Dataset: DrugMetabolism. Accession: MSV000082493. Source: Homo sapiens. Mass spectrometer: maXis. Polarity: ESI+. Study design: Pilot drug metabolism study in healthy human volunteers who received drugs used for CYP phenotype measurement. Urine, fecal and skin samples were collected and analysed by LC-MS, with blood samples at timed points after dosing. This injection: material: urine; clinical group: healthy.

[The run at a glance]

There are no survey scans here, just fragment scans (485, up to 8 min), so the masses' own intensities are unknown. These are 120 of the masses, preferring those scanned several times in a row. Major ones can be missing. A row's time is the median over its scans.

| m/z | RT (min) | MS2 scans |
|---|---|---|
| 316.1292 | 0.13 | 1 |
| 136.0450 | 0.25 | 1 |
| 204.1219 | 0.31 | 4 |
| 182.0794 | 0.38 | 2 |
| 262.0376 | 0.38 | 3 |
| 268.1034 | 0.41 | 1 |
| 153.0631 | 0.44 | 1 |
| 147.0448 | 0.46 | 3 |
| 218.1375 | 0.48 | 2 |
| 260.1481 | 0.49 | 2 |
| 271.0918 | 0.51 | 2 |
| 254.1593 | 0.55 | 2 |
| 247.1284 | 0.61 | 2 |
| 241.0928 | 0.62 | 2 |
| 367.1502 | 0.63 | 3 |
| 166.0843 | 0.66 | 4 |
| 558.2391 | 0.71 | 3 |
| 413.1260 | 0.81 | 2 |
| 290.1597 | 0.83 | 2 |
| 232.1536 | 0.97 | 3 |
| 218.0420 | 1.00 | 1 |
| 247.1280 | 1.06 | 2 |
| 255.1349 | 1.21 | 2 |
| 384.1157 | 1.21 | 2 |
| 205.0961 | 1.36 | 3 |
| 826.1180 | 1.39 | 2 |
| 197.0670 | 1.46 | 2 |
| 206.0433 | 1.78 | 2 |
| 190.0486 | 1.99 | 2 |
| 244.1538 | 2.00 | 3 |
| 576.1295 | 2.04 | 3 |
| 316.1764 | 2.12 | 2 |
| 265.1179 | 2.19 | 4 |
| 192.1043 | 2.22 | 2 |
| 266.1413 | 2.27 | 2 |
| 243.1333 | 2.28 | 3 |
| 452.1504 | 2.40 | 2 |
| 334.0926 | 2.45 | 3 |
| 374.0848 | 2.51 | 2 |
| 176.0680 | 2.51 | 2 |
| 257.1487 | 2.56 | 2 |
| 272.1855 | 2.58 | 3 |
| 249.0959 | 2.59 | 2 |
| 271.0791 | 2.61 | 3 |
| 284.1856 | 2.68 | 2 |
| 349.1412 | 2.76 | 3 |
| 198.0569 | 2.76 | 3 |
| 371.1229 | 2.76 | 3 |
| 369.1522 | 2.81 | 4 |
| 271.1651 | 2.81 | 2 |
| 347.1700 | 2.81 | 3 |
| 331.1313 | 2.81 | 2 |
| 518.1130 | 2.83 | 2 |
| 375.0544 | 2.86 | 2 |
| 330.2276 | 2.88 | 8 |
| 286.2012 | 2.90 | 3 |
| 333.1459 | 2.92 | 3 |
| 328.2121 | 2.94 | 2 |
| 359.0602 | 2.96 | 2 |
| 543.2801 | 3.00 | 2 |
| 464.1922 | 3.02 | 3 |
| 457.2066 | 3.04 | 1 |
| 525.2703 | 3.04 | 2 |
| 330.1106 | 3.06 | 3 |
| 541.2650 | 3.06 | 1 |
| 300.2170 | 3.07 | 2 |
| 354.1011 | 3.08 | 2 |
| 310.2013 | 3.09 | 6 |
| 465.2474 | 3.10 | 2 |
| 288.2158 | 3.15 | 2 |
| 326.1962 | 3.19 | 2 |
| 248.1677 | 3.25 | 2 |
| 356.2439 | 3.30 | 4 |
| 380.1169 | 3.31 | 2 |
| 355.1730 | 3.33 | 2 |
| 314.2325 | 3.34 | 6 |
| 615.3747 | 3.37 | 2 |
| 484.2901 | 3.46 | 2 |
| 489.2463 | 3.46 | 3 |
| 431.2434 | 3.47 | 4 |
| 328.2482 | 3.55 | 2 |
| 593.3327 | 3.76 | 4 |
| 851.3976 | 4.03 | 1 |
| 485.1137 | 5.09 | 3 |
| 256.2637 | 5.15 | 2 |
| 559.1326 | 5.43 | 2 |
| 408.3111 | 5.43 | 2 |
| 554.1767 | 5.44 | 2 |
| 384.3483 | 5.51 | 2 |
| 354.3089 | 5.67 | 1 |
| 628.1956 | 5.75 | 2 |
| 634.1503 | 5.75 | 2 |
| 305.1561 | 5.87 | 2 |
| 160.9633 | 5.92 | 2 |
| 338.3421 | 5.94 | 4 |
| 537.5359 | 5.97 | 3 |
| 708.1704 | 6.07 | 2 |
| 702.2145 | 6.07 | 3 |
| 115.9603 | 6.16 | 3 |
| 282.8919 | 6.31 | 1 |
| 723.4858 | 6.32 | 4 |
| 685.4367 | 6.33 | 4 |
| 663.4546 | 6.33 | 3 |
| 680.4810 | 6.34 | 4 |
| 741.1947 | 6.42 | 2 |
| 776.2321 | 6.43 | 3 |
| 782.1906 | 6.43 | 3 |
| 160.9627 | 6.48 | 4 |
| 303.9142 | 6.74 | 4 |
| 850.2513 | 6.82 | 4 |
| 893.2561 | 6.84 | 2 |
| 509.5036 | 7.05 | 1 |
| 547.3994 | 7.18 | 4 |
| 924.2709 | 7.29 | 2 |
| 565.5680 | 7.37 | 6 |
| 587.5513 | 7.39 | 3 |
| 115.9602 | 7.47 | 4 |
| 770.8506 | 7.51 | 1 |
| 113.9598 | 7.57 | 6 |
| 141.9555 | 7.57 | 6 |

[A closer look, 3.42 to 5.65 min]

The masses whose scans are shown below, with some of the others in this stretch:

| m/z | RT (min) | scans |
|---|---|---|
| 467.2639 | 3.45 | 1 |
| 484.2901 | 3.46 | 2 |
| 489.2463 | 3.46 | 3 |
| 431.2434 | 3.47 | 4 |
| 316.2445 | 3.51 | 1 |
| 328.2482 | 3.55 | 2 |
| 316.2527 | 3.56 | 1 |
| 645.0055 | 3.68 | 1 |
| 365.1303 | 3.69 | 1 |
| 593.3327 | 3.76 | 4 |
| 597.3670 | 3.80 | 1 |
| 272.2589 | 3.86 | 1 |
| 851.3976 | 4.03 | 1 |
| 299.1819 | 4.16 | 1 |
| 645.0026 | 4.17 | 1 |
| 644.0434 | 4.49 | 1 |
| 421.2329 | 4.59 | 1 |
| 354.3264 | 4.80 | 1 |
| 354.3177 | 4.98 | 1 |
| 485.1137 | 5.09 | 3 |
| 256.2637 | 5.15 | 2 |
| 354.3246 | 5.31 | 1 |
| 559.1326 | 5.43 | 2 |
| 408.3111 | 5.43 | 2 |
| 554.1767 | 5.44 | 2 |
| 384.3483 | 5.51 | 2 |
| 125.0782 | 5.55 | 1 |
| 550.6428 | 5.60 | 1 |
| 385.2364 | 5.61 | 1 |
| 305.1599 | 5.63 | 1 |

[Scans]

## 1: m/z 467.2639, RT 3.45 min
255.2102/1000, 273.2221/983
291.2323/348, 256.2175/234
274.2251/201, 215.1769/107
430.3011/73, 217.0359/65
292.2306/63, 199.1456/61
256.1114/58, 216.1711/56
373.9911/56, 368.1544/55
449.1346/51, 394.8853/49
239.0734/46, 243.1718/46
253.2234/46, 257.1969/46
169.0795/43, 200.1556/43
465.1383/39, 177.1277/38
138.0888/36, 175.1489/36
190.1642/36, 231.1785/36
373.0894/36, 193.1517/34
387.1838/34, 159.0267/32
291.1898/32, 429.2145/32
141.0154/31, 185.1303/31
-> Likely Androsterone glucuronide, CC12CCC3C(CCC4CC(OC5OC(C(=O)O)C(O)C(O)C5O)CCC43C)C1CCC2=O or a close isomer (C25H38O8, [M+H]+). Class: Steroids and steroid derivatives.
Fragment ions: m/z 291.2323 C19H31O2+ | m/z 273.2221 C19H29O+ | m/z 255.2102 C19H27+ | m/z 243.1718 C17H23O+ | m/z 239.0734 C8H15O8+ | m/z 215.1769 C16H23+ | m/z 199.1456 C15H19+

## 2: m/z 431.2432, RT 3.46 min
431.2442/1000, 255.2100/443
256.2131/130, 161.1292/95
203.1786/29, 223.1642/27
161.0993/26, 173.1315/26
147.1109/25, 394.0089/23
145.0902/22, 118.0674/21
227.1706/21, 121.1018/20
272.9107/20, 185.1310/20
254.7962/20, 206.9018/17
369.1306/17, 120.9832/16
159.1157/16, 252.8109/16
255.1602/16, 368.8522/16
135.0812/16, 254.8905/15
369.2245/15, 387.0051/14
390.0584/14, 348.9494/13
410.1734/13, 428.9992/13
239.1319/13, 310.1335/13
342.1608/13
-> Composition C25H35O6+; not identified further. Class: Steroids and steroid derivatives. A better scan would help confirm this.
Fragment ions: m/z 431.2442 C25H35O6+ (precursor) | m/z 255.2100 C19H27+ | m/z 203.1786 C15H23+ | m/z 185.1310 C14H17+ | m/z 173.1315 C13H17+ | m/z 121.1018 C9H13+

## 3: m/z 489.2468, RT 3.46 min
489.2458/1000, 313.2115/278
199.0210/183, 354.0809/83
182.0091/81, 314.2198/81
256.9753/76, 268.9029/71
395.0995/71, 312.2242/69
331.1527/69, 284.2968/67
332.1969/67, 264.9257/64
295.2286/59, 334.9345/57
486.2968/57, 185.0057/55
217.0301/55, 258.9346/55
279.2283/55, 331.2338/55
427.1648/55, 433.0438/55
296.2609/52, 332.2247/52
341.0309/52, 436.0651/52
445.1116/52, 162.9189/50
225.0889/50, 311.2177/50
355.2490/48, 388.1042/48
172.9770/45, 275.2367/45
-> Elutes with scan 1, and together they fit one molecule, C25H38O8, as [M+H]+ there and [M+Na]+ here. The ion is then C25H38NaO8+.

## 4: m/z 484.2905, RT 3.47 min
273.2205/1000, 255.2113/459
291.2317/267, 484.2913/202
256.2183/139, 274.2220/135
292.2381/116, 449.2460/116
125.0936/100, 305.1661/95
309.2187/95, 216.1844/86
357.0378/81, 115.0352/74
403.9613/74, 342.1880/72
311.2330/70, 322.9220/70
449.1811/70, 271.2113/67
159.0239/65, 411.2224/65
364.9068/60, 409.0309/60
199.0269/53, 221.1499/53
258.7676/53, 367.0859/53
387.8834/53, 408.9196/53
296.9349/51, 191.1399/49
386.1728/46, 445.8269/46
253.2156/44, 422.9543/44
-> Appears at about the same time as scan 1, and the two masses fit one molecule, C25H38O8, as [M+H]+ there and [M+NH4]+ here. So this ion is probably C25H42NO8+.
Fragment ions: m/z 484.2913 C25H42NO8+ (precursor) | m/z 342.1880 C17H28NO6+ | m/z 311.2330 C22H31O+ | m/z 309.2187 C22H29O+ | m/z 291.2317 C19H31O2+ | m/z 273.2205 C19H29O+ | m/z 255.2113 C19H27+ | m/z 253.2156 C16H29O2+
Structure candidates for C25H38O8 [M+NH4]+, most likely first: Androsterone glucuronide, CC12CCC3C(CCC4CC(OC5OC(C(=O)O)C(O)C(O)C5O)CCC43C)C1CCC2=O: 23% | 5alpha-dihydrotestosterone 17-O-(beta-glucuronate), CC12CCC(=O)CC1CCC1C2CCC2(C)C(OC3OC(C(=O)O)C(O)C(O)C3O)CCC12: 3% | not listed: 74%

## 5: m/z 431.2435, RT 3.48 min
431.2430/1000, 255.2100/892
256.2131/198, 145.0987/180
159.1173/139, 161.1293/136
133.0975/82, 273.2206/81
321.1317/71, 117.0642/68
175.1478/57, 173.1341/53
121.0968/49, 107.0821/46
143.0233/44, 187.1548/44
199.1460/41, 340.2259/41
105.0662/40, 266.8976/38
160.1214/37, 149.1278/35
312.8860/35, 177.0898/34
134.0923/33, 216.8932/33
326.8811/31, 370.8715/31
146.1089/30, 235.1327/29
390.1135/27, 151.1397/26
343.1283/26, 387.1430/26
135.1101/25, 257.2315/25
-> Ion formula probably C25H35O6+. A better scan would help confirm this.
Fragment ions: m/z 431.2430 C25H35O6+ (precursor) | m/z 321.1317 C17H21O6+ | m/z 273.2206 C19H29O+ | m/z 255.2100 C19H27+ | m/z 199.1460 C15H19+ | m/z 175.1478 C13H19+ | m/z 159.1173 C12H15+

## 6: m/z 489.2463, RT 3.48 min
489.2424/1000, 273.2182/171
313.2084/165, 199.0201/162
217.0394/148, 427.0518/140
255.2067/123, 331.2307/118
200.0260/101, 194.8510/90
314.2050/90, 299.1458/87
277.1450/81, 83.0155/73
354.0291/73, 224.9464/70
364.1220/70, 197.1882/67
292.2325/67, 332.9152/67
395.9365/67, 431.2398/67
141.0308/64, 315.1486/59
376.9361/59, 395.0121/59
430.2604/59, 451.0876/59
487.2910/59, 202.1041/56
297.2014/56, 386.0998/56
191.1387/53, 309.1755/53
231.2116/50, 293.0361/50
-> Comes out with scan 1, and together they fit one molecule, C25H38O8, as [M+H]+ there and [M+Na]+ here. So this ion is probably C25H38NaO8+.

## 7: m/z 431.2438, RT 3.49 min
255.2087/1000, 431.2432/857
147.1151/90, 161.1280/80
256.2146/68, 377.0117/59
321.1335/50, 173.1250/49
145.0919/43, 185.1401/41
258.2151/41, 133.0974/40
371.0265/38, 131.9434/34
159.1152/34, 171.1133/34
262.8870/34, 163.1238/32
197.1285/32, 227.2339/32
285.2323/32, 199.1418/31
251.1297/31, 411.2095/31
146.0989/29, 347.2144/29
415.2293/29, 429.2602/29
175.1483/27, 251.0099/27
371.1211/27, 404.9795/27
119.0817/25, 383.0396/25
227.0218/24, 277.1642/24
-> Composition C25H35O6+; not identified further. Class: Steroids and steroid derivatives. A better scan would help confirm this.
Fragment ions: m/z 431.2432 C25H35O6+ (precursor) | m/z 321.1335 C17H21O6+ | m/z 255.2087 C19H27+ | m/z 147.1151 C11H15+

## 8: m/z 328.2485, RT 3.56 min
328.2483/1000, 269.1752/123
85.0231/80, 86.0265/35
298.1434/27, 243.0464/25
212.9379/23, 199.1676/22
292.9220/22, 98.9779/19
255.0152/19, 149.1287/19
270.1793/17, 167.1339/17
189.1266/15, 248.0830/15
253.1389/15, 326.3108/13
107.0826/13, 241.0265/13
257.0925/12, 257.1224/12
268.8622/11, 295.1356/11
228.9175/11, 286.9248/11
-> Composition C18H34NO4+; not identified further. A better scan would help confirm this.

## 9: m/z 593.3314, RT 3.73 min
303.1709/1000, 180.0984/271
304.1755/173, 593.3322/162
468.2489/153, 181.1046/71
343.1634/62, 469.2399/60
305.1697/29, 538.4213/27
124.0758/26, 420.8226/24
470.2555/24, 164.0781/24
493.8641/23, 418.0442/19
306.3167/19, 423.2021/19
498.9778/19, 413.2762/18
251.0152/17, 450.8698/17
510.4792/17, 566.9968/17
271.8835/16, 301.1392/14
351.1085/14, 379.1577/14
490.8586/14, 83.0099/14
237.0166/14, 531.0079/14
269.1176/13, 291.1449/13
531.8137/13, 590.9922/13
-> Tentatively Urobilinogen, CCC1=C(C)C(Cc2[nH]c(Cc3[nH]c(CC4NC(=O)C(C)=C4CC)c(C)c3CCC(=O)O)c(CCC(=O)O)c2C)NC1=O (C33H44N4O6, [M+H]+). Class: Tetrapyrroles and derivatives.
Structure candidates for C33H44N4O6 [M+H]+, most likely first: Urobilinogen, CCC1=C(C)C(Cc2[nH]c(Cc3[nH]c(CC4NC(=O)C(C)=C4CC)c(C)c3CCC(=O)O)c(CCC(=O)O)c2C)NC1=O: 70% | CCC1=C(C)C(Cc2[nH]c(Cc3[nH]c(CC4NC(=O)C(CC)=C4C)c(C)c3CCC(=O)O)c(CCC(=O)O)c2C)NC1=O: 6% | not listed: 24%

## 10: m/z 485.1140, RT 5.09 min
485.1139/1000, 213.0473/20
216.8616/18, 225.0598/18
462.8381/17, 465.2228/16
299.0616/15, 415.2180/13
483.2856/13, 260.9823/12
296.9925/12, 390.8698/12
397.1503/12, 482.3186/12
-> Ion formula probably C23H21F3N2NaO3S+. Another ion of the same compound would help confirm this.

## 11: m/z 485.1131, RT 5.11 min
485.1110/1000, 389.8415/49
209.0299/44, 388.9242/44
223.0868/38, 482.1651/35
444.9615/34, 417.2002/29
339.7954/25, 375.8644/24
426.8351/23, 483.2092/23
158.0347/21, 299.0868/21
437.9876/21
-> Ion formula probably C23H21F3N2NaO3S+. Another ion of the same compound would help confirm this.

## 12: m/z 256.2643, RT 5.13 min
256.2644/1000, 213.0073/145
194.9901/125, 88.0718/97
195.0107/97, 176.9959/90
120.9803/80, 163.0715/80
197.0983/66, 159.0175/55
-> Ion formula probably C16H34NO+. A better scan would help confirm this.

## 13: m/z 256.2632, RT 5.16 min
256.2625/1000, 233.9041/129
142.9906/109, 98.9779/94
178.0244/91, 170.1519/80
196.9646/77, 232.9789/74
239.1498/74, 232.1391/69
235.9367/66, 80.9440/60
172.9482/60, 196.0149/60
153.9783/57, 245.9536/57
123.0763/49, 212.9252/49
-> Ion formula probably C16H34NO+. A better scan would help confirm this.

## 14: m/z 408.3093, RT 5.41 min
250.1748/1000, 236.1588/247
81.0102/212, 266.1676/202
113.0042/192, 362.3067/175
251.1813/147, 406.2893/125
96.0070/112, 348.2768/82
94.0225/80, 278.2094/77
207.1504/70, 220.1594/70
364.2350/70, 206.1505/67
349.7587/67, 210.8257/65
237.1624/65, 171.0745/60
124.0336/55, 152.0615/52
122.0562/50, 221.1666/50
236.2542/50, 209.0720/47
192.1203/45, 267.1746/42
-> Ion formula probably C24H42NO4+. A better scan would help confirm this. Some main peaks are unassigned, so the spectrum may be mixed.

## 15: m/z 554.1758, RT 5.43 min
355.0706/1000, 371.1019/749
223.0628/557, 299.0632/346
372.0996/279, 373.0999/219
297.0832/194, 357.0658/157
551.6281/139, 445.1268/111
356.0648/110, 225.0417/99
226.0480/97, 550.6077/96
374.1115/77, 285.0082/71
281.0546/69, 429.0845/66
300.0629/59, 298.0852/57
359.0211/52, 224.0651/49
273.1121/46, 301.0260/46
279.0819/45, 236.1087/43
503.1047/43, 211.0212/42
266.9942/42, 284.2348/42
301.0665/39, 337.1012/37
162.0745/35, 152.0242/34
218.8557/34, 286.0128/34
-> Reads as siloxane background ion.

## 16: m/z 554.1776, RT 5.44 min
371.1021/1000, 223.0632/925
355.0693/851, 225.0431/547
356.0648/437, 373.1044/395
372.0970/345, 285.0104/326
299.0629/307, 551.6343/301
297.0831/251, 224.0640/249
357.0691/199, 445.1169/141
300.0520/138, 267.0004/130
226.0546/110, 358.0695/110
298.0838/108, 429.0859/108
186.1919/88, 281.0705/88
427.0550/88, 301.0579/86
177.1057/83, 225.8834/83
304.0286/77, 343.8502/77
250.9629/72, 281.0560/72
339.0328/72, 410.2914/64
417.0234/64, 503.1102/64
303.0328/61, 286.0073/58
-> Reads as siloxane background ion.

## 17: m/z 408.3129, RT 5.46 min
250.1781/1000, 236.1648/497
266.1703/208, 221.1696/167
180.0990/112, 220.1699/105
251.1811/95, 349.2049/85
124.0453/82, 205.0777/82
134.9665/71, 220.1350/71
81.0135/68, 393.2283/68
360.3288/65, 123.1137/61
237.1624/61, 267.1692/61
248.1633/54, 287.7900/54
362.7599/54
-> Ion formula probably C24H42NO4+. A better scan would help confirm this.
Fragment ions: m/z 250.1781 C15H24NO2+ | m/z 248.1633 C15H22NO2+ | m/z 236.1648 C14H22NO2+ | m/z 220.1699 C14H22NO+

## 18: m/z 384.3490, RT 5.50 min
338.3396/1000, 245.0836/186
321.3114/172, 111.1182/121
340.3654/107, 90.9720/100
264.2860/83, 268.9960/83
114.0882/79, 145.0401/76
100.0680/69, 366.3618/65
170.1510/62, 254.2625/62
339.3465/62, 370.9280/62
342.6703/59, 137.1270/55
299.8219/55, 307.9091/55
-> Ion formula probably C23H46NO3+.
Fragment ions: m/z 338.3396 C22H44NO+ (CH2O2 lost) | m/z 321.3114 C22H41O+ (CH5NO2 lost)

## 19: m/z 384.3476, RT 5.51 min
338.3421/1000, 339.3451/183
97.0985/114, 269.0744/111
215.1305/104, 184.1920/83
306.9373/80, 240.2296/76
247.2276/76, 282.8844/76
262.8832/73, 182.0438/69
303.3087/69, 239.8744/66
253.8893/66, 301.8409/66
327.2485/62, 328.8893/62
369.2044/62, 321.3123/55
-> Ion formula probably C23H46NO3+.
Fragment ions: m/z 338.3421 C22H44NO+ (CH2O2 lost) | m/z 321.3123 C22H41O+ (CH5NO2 lost) | m/z 247.2276 C14H31O3+ | m/z 240.2296 C15H30NO+

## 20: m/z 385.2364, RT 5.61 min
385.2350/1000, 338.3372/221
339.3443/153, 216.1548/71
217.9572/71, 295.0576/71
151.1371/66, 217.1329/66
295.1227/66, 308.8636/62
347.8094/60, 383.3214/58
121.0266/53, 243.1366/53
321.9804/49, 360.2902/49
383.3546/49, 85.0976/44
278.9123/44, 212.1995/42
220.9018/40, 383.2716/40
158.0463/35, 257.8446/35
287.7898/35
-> Ion formula probably C22H34NaO4+. Another ion of the same compound would help confirm this.

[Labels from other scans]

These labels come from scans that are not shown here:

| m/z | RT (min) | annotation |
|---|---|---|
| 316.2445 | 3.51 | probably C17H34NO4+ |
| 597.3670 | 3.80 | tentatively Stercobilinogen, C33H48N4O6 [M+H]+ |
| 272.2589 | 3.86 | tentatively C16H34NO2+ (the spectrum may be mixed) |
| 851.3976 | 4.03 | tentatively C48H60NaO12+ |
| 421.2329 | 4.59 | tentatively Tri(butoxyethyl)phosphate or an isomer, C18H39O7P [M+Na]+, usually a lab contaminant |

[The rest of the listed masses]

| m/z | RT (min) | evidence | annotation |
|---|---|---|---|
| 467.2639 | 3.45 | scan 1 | likely Androsterone glucuronide or an isomer, C25H38O8 [M+H]+ |
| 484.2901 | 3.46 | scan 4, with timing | probably [M+NH4]+ of the molecule that gives 467.2639 (likely Androsterone glucuronide or an isomer) |
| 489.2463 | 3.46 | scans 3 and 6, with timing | probably [M+Na]+ of the molecule that gives 467.2639 (likely Androsterone glucuronide or an isomer) |
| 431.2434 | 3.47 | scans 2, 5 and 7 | probably C25H35O6+ |
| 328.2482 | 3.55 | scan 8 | probably C18H34NO4+ |
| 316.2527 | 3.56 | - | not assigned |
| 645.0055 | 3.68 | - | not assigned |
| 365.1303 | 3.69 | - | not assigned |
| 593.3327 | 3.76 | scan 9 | tentatively Urobilinogen, C33H44N4O6 [M+H]+ |
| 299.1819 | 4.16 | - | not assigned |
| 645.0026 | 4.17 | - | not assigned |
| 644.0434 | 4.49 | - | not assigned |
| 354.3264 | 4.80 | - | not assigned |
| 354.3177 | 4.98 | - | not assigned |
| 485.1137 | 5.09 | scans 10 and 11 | tentatively C23H21F3N2NaO3S+ |
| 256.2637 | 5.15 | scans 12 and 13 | tentatively C16H34NO+ |
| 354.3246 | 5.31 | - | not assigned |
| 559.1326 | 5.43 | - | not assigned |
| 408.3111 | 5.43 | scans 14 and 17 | tentatively C24H42NO4+ (the spectrum may be mixed) |
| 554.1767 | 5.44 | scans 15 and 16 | probably a siloxane background ion |
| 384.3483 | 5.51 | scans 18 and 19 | tentatively C23H46NO3+ |
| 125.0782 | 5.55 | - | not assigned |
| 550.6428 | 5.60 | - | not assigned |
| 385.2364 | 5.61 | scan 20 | tentatively C22H34NaO4+ |
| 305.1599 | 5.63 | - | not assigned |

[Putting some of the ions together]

- At 3.45 min, 3 masses probably come from one molecule, likely Androsterone glucuronide or an isomer (C25H38O8): 467.2639 [M+H]+, 489.2463 [M+Na]+ and 484.2901 [M+NH4]+.